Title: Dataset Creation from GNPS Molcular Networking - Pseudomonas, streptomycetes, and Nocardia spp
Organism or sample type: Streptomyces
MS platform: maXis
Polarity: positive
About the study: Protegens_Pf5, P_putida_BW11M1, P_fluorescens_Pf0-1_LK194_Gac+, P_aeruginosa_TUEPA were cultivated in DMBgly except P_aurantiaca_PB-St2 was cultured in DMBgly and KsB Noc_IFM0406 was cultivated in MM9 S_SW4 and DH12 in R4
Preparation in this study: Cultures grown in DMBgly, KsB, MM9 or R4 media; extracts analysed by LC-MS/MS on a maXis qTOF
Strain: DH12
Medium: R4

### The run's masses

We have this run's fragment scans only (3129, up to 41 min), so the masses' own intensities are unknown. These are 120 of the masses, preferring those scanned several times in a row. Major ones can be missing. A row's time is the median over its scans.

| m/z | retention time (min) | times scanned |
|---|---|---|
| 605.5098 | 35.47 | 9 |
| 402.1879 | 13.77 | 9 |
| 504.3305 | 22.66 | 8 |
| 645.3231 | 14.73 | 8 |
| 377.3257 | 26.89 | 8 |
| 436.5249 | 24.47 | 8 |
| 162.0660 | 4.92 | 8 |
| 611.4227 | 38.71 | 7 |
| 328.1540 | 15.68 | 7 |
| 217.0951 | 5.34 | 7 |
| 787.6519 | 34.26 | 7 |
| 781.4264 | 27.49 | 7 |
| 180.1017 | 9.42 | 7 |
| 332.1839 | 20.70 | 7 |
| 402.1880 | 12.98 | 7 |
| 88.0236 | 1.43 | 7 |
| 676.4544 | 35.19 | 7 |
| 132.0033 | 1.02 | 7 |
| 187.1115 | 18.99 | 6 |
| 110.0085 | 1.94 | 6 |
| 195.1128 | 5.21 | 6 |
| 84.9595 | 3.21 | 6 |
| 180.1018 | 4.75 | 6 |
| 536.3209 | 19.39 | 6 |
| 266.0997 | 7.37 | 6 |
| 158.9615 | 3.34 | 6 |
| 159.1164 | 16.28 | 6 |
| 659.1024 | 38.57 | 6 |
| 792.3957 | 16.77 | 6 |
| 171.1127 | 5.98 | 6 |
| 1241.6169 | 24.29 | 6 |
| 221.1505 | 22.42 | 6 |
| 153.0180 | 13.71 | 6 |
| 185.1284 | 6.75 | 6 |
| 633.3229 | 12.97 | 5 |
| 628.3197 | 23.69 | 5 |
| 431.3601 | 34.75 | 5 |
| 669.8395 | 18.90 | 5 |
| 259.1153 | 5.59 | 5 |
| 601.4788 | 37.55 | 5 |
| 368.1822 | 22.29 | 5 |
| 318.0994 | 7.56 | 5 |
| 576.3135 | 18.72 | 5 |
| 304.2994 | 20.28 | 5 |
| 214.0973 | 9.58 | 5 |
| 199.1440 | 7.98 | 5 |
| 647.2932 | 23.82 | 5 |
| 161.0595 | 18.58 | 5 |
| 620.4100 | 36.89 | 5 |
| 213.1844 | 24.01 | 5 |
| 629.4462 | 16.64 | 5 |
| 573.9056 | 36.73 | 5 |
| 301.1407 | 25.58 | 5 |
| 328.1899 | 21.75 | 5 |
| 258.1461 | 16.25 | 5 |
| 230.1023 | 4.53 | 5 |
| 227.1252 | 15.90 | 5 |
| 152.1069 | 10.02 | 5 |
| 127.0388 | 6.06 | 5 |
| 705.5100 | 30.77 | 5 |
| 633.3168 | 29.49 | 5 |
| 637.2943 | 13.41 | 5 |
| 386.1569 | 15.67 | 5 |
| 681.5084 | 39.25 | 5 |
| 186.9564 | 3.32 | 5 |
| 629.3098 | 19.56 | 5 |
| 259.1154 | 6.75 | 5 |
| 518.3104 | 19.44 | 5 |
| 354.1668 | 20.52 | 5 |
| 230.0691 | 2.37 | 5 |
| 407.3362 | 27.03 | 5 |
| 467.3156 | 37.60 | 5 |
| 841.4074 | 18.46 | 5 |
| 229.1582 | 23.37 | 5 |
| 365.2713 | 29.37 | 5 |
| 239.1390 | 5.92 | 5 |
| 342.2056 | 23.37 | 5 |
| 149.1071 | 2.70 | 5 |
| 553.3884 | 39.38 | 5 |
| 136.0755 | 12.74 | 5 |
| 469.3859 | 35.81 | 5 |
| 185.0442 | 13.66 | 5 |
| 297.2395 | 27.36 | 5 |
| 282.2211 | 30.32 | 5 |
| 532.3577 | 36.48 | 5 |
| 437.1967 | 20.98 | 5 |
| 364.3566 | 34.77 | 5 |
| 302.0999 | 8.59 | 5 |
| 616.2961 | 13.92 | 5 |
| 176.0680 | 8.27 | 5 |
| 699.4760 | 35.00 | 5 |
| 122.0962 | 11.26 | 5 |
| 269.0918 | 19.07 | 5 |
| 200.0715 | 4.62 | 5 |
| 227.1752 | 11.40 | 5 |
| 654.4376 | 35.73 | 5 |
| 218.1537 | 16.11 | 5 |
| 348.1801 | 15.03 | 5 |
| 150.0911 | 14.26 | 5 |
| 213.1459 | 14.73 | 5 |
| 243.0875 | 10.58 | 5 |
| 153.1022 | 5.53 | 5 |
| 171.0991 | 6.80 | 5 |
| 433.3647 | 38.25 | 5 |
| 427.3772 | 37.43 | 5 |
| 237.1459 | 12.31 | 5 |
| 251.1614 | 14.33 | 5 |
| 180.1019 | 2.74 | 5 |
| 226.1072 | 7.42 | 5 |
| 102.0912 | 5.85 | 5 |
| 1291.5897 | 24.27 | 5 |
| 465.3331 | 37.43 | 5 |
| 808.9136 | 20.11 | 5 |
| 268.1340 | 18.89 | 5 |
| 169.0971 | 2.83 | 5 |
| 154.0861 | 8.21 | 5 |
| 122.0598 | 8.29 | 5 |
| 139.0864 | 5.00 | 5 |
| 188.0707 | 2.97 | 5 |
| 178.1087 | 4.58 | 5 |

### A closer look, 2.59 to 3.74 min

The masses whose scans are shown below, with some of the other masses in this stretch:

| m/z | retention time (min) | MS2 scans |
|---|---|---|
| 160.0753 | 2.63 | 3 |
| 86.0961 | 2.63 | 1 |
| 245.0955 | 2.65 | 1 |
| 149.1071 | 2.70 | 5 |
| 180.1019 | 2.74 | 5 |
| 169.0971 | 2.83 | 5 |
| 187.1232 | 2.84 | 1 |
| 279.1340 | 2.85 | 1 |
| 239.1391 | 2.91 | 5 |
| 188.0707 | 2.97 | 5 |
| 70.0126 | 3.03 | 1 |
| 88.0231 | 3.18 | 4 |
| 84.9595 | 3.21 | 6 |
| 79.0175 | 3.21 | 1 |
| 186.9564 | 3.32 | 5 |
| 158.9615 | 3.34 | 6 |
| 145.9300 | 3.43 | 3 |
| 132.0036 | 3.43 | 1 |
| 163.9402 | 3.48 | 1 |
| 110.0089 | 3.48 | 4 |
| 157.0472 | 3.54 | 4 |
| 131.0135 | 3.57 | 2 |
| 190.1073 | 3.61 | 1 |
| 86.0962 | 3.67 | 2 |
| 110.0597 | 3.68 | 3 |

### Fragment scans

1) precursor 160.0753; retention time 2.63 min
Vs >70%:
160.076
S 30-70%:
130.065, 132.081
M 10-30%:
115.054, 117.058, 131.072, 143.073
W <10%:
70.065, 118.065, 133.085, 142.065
Ion formula C10H10NO+; adduct and structure open. Likely class: Quinolines and derivatives.
Assigned peaks: 160.076 C10H10NO+ (precursor); 143.073 C10H9N+•; 142.065 C10H8N+ (H2O lost); 132.081 C9H10N+ (CO lost); 130.065 C9H8N+ (CH2O lost); 118.065 C8H8N+ (C2H2O lost); 117.058 C8H7N+•; 115.054 C9H7+ (CH3NO lost)

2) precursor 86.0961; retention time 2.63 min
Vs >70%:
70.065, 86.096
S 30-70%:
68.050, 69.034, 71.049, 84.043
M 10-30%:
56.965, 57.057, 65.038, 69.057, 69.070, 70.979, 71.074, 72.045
Tentative composition C5H12N+.

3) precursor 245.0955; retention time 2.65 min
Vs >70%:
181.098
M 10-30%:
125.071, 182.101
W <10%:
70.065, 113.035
C10H17N2O3S+; most likely C10H16N2O3S as [M+H]+. No structure assigned.
Structure candidates for C10H16N2O3S [M+H]+, most likely first: Cyclo(L-Pro-OMet), C[S+]([O-])CCC1NC(=O)C2CCCN2C1=O 0.37; not listed 0.63
Assigned peaks: 181.098 C9H13N2O2+ (CH4OS lost); 125.071 C6H9N2O+ (C4H8O2S lost); 113.035 C4H5N2O2+ (C6H12OS lost); 70.065 C4H8N+ (C6H9NO3S lost)

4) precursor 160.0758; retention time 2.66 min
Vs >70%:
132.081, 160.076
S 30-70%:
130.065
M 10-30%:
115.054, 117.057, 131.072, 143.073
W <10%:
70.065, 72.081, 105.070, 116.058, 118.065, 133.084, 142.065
Ion formula C10H10NO+; adduct and structure open.
Assigned peaks: 160.076 C10H10NO+ (precursor); 143.073 C10H9N+•; 142.065 C10H8N+ (H2O lost); 132.081 C9H10N+ (CO lost); 130.065 C9H8N+ (CH2O lost); 118.065 C8H8N+ (C2H2O lost); 117.057 C8H7N+•; 115.054 C9H7+ (CH3NO lost); 105.070 C8H9+ (C2HNO lost)

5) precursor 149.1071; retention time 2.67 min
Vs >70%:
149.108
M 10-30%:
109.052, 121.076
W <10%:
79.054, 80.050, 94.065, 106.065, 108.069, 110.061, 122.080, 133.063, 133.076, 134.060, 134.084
C9H13N2+; most likely C9H12N2 as [M+H]+. No structure assigned.
Assigned peaks: 149.108 C9H13N2+ (precursor); 134.084 C8H10N2+•; 133.076 C8H9N2+ (CH4 lost); 121.076 C7H9N2+ (C2H4 lost); 108.069 C6H8N2+•; 106.065 C7H8N+ (C2H5N lost); 94.065 C6H8N+ (C3H5N lost); 80.050 C5H6N+ (C4H7N lost); 79.054 C6H7+ (C3H6N2 lost)

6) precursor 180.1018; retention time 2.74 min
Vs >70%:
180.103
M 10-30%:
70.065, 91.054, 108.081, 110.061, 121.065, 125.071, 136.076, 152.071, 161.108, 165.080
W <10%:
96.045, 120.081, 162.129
C10H14NO2+; most likely C10H13NO2 as [M+H]+. No structure assigned.
Assigned peaks: 180.103 C10H14NO2+ (precursor); 165.080 C9H11NO2+•; 152.071 C8H10NO2+ (C2H4 lost); 136.076 C8H10NO+ (C2H4O lost); 121.065 C8H9O+ (C2H5NO lost); 120.081 C8H10N+ (C2H4O2 lost); 110.061 C6H8NO+ (C4H6O lost); 108.081 C7H10N+ (C3H4O2 lost); 96.045 C5H6NO+ (C5H8O lost); 91.054 C7H7+ (C3H7NO2 lost); 70.065 C4H8N+ (C6H6O2 lost)

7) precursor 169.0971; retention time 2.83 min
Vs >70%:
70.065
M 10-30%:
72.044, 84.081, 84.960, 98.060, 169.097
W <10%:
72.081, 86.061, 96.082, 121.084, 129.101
Ion formula C8H13N2O2+; adduct and structure open.
Assigned peaks: 169.097 C8H13N2O2+ (precursor); 98.060 C5H8NO+ (C3H5NO lost); 96.082 C6H10N+ (C2H3NO2 lost); 86.061 C4H8NO+ (C4H5NO lost); 84.081 C5H10N+ (C3H3NO2 lost); 72.081 C4H10N+ (C4H3NO2 lost); 72.044 C3H6NO+ (C5H7NO lost); 70.065 C4H8N+ (C4H5NO2 lost)

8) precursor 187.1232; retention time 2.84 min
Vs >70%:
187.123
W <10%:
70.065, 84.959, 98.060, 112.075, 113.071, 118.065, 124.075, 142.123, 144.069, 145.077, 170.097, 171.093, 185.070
Tentative composition C12H15N2+.
Assigned peaks: 187.123 C12H15N2+ (precursor); 171.093 C11H11N2+ (CH4 lost); 170.097 C12H12N+ (NH3 lost); 145.077 C9H9N2+ (C3H6 lost); 144.069 C9H8N2+•; 118.065 C8H8N+ (C4H7N lost); 70.065 C4H8N+ (C8H7N lost)

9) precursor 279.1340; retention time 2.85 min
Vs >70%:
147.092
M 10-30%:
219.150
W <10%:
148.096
[M+H]+ of C14H18N2O4; best candidate, uncertain: alpha-ribazole, Cc1cc2ncn(C3OC(CO)C(O)C3O)c2cc1C.
Structure candidates for C14H18N2O4 [M+H]+, most likely first: alpha-ribazole, Cc1cc2ncn(C3OC(CO)C(O)C3O)c2cc1C 0.50; not listed 0.50
Assigned peaks: 147.092 C9H11N2+ (C5H8O4 lost)

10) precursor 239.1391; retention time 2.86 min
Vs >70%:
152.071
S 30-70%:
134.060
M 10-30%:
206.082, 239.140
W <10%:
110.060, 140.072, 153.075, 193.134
C12H19N2O3+; most likely C12H18N2O3 as [M+H]+. No structure assigned.
Structure candidates for C12H18N2O3 [M+H]+, most likely first: CCCC(=O)NCc1c(CO)cnc(C)c1O (in silico) 0.07; Cc1ncc(CO)c(CNC(=O)C(C)C)c1O 0.05; not listed 0.88
Assigned peaks: 239.140 C12H19N2O3+ (precursor); 193.134 C11H17N2O+ (CH2O2 lost); 152.071 C8H10NO2+ (C4H9NO lost); 140.072 C7H10NO2+ (C5H9NO lost); 134.060 C8H8NO+ (C4H11NO2 lost); 110.060 C6H8NO+ (C6H11NO2 lost)

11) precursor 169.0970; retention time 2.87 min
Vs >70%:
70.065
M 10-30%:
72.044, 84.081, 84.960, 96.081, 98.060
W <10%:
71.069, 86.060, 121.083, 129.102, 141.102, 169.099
[M+H]+ of C8H12N2O2; a weak lead is Cyclo(-Ala-Pro), CC1N=C(O)C2CCCN2C1=O or something close to it.
Structure candidates for C8H12N2O2 [M+H]+, most likely first: Cyclo(-Ala-Pro), CC1N=C(O)C2CCCN2C1=O 0.32; CN1CC(=O)N2CCCC2C1=O 0.11; not listed 0.57
Assigned peaks: 169.099 C8H13N2O2+ (precursor); 141.102 C7H13N2O+ (CO lost); 98.060 C5H8NO+ (C3H5NO lost); 96.081 C6H10N+ (C2H3NO2 lost); 86.060 C4H8NO+ (C4H5NO lost); 84.081 C5H10N+ (C3H3NO2 lost); 72.044 C3H6NO+ (C5H7NO lost); 70.065 C4H8N+ (C4H5NO2 lost)

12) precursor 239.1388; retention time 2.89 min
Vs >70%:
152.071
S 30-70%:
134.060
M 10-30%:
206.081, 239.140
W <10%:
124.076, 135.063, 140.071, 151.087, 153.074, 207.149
C12H19N2O3+; most likely C12H18N2O3 as [M+H]+. No structure assigned.
Structure candidates for C12H18N2O3 [M+H]+, most likely first: CCCC(=O)NCc1c(CO)cnc(C)c1O (in silico) 0.07; Cc1ncc(CO)c(CNC(=O)C(C)C)c1O 0.05; not listed 0.88
Assigned peaks: 239.140 C12H19N2O3+ (precursor); 152.071 C8H10NO2+ (C4H9NO lost); 151.087 C8H11N2O+ (C4H8O2 lost); 140.071 C7H10NO2+ (C5H9NO lost); 134.060 C8H8NO+ (C4H11NO2 lost); 124.076 C7H10NO+ (C5H9NO2 lost)

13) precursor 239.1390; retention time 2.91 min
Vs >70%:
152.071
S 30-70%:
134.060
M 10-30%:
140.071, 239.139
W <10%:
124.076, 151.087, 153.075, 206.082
C12H19N2O3+; most likely C12H18N2O3 as [M+H]+. No structure assigned.
Structure candidates for C12H18N2O3 [M+H]+, most likely first: CCCC(=O)NCc1c(CO)cnc(C)c1O (in silico) 0.07; Cc1ncc(CO)c(CNC(=O)C(C)C)c1O 0.05; not listed 0.88
Assigned peaks: 239.139 C12H19N2O3+ (precursor); 152.071 C8H10NO2+ (C4H9NO lost); 151.087 C8H11N2O+ (C4H8O2 lost); 140.071 C7H10NO2+ (C5H9NO lost); 134.060 C8H8NO+ (C4H11NO2 lost); 124.076 C7H10NO+ (C5H9NO2 lost)

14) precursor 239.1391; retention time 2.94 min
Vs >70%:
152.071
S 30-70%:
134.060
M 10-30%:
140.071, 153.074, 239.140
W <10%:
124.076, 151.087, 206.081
C12H19N2O3+; most likely C12H18N2O3 as [M+H]+. No structure assigned. Likely class: Pyridines and derivatives.
Structure candidates for C12H18N2O3 [M+H]+, most likely first: CCCC(=O)NCc1c(CO)cnc(C)c1O (in silico) 0.07; Cc1ncc(CO)c(CNC(=O)C(C)C)c1O 0.05; not listed 0.88
Assigned peaks: 239.140 C12H19N2O3+ (precursor); 152.071 C8H10NO2+ (C4H9NO lost); 151.087 C8H11N2O+ (C4H8O2 lost); 140.071 C7H10NO2+ (C5H9NO lost); 134.060 C8H8NO+ (C4H11NO2 lost); 124.076 C7H10NO+ (C5H9NO2 lost)

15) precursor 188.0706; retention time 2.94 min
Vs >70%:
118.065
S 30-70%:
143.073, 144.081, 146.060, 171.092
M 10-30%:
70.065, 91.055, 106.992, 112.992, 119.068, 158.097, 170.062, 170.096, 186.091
Ion formula C11H10NO2+; adduct and structure open.
Assigned peaks: 146.060 C9H8NO+ (C2H2O lost); 144.081 C10H10N+ (CO2 lost); 143.073 C10H9N+•; 118.065 C8H8N+ (C3H2O2 lost); 91.055 C7H7+ (C4H3NO2 lost)

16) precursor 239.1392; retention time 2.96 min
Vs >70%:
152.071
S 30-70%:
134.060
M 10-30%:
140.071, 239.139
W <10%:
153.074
C12H19N2O3+; most likely C12H18N2O3 as [M+H]+. No structure assigned.
Structure candidates for C12H18N2O3 [M+H]+, most likely first: CCCC(=O)NCc1c(CO)cnc(C)c1O (in silico) 0.07; Cc1ncc(CO)c(CNC(=O)C(C)C)c1O 0.05; not listed 0.88
Assigned peaks: 239.139 C12H19N2O3+ (precursor); 152.071 C8H10NO2+ (C4H9NO lost); 140.071 C7H10NO2+ (C5H9NO lost); 134.060 C8H8NO+ (C4H11NO2 lost)

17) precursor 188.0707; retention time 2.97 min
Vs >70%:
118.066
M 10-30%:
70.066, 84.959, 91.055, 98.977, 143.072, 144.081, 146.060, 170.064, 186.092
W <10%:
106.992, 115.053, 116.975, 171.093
Ion formula C11H10NO2+; adduct and structure open.
Assigned peaks: 146.060 C9H8NO+ (C2H2O lost); 144.081 C10H10N+ (CO2 lost); 143.072 C10H9N+•; 118.066 C8H8N+ (C3H2O2 lost); 91.055 C7H7+ (C4H3NO2 lost)

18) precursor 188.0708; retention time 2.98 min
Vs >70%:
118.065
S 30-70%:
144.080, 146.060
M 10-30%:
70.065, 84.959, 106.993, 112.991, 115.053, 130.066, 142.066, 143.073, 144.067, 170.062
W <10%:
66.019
Ion formula C11H10NO2+; adduct and structure open.
Assigned peaks: 146.060 C9H8NO+ (C2H2O lost); 144.080 C10H10N+ (CO2 lost); 143.073 C10H9N+•; 142.066 C10H8N+ (CH2O2 lost); 130.066 C9H8N+ (C2H2O2 lost); 118.065 C8H8N+ (C3H2O2 lost)

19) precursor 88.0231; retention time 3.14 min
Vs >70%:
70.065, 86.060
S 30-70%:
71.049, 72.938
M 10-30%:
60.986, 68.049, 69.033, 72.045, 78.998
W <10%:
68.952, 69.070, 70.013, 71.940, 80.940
Unassigned.

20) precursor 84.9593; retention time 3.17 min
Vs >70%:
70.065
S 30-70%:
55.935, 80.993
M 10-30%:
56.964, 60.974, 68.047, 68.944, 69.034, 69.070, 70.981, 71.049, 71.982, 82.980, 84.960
Likely inorganic or metal-containing ion. A better scan would help confirm this.

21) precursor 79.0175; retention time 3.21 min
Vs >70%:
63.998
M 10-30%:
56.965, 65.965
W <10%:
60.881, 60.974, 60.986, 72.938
Tentative composition C5H3O+. Another ion of the same compound would help confirm this. Much of the strong signal is not assigned to this ion.

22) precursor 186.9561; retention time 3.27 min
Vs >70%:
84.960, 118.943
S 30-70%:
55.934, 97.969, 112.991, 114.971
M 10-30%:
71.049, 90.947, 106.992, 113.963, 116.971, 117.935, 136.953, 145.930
Likely inorganic or metal-containing ion.

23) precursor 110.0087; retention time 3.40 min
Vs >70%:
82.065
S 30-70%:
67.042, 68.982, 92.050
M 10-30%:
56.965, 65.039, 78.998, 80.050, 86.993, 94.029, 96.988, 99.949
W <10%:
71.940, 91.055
No annotation.

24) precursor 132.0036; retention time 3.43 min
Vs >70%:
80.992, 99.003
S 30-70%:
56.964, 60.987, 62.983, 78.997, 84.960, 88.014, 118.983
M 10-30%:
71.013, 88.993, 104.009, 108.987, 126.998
Mass differences fit CO to 104.009, CO2 to 88.014. Small ions: 71.013 C3H3O2+.

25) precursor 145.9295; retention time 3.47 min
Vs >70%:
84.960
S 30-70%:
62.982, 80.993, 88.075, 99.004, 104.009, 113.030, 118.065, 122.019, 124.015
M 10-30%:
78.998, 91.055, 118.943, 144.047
Not annotated.

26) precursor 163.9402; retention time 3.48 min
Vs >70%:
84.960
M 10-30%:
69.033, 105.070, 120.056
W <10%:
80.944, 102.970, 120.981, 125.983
Unknown.

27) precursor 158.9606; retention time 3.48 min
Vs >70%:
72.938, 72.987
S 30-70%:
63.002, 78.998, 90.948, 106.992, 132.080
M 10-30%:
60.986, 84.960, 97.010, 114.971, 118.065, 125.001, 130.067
Likely inorganic or metal-containing ion.

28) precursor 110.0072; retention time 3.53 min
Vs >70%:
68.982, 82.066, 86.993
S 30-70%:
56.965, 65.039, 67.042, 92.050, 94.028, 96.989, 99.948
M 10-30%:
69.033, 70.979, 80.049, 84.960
Not annotated.

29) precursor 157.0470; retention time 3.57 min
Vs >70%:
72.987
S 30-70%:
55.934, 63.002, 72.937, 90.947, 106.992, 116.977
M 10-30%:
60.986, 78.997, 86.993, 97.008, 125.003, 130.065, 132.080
No confident match or formula.

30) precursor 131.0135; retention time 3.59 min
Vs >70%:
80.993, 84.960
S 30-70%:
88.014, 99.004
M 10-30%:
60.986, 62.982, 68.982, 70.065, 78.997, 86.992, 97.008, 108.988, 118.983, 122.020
No annotation.

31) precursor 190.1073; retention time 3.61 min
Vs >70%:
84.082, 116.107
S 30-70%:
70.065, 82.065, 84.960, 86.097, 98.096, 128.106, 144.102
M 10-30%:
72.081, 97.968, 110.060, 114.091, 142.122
Ion formula C8H16NO4+; adduct and structure open.
Assigned peaks: 144.102 C7H14NO2+ (CH2O2 lost); 128.106 C7H14NO+ (CH2O3 lost); 116.107 C6H14NO+ (C2H2O3 lost); 114.091 C6H12NO+ (C2H4O3 lost); 110.060 C6H8NO+; 98.096 C6H12N+ (C2H4O4 lost); 86.097 C5H12N+ (C3H4O4 lost); 84.082 C5H10N+ (C3H6O4 lost); 82.065 C5H8N+ (C3H8O4 lost); 72.081 C4H10N+ (C4H6O4 lost); 70.065 C4H8N+ (C4H8O4 lost)

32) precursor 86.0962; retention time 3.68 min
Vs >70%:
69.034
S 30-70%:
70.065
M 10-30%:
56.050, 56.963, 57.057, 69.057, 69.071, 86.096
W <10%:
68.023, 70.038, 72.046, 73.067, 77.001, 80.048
C5H12N+; most likely C5H11N as [M+H]+. No structure assigned.

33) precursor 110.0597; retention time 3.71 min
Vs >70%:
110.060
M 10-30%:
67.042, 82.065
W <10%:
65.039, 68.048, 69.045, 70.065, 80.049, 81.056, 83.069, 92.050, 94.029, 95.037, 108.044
C6H8NO+; most likely C6H7NO as [M+H]+. No structure assigned.
Structure candidates for C6H7NO [M+H]+, most likely first: 3-Hydroxy-2-methylpyridine, Cc1ncccc1O 0.16; 6-Methyl-3-hydroxypyridine, Cc1ccc(O)cn1 0.04; not listed 0.80
Assigned peaks: 110.060 C6H8NO+ (precursor); 94.029 C5H4NO+ (CH4 lost); 92.050 C6H6N+ (H2O lost); 82.065 C5H8N+ (CO lost); 80.049 C5H6N+ (CH2O lost); 65.039 C5H5+ (CH3NO lost)

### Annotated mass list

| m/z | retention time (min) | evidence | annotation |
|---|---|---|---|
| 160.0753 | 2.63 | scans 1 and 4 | C10H10NO+ |
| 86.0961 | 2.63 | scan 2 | tentatively C5H12N+ |
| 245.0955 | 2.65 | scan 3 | probably C10H16N2O3S [M+H]+ |
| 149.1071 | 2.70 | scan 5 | probably C9H12N2 [M+H]+ |
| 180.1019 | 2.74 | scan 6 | probably C10H13NO2 [M+H]+ |
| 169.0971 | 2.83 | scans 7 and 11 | tentatively Cyclo(-Ala-Pro) or an isomer, C8H12N2O2 [M+H]+ |
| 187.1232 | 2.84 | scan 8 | tentatively C12H15N2+ |
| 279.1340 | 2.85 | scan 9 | tentatively alpha-ribazole, C14H18N2O4 [M+H]+ |
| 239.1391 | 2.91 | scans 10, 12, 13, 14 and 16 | probably C12H18N2O3 [M+H]+ |
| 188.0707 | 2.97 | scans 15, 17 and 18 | C11H10NO2+ |
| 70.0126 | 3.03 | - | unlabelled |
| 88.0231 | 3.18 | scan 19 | unlabelled |
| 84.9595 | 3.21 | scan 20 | probably an inorganic or metal-containing ion |
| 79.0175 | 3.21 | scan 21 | tentatively C5H3O+ (the spectrum may be mixed) |
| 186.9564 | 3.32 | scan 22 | probably an inorganic or metal-containing ion |
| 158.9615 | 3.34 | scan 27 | probably an inorganic or metal-containing ion |
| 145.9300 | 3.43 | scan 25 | unlabelled |
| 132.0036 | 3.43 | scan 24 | unlabelled |
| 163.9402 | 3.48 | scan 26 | unlabelled |
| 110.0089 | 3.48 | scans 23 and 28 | unlabelled |
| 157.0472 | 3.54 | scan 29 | unlabelled |
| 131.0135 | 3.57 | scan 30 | unlabelled |
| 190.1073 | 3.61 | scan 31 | C8H16NO4+ |
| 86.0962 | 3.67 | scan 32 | probably C5H11N [M+H]+ |
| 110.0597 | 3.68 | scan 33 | probably C6H7NO [M+H]+ |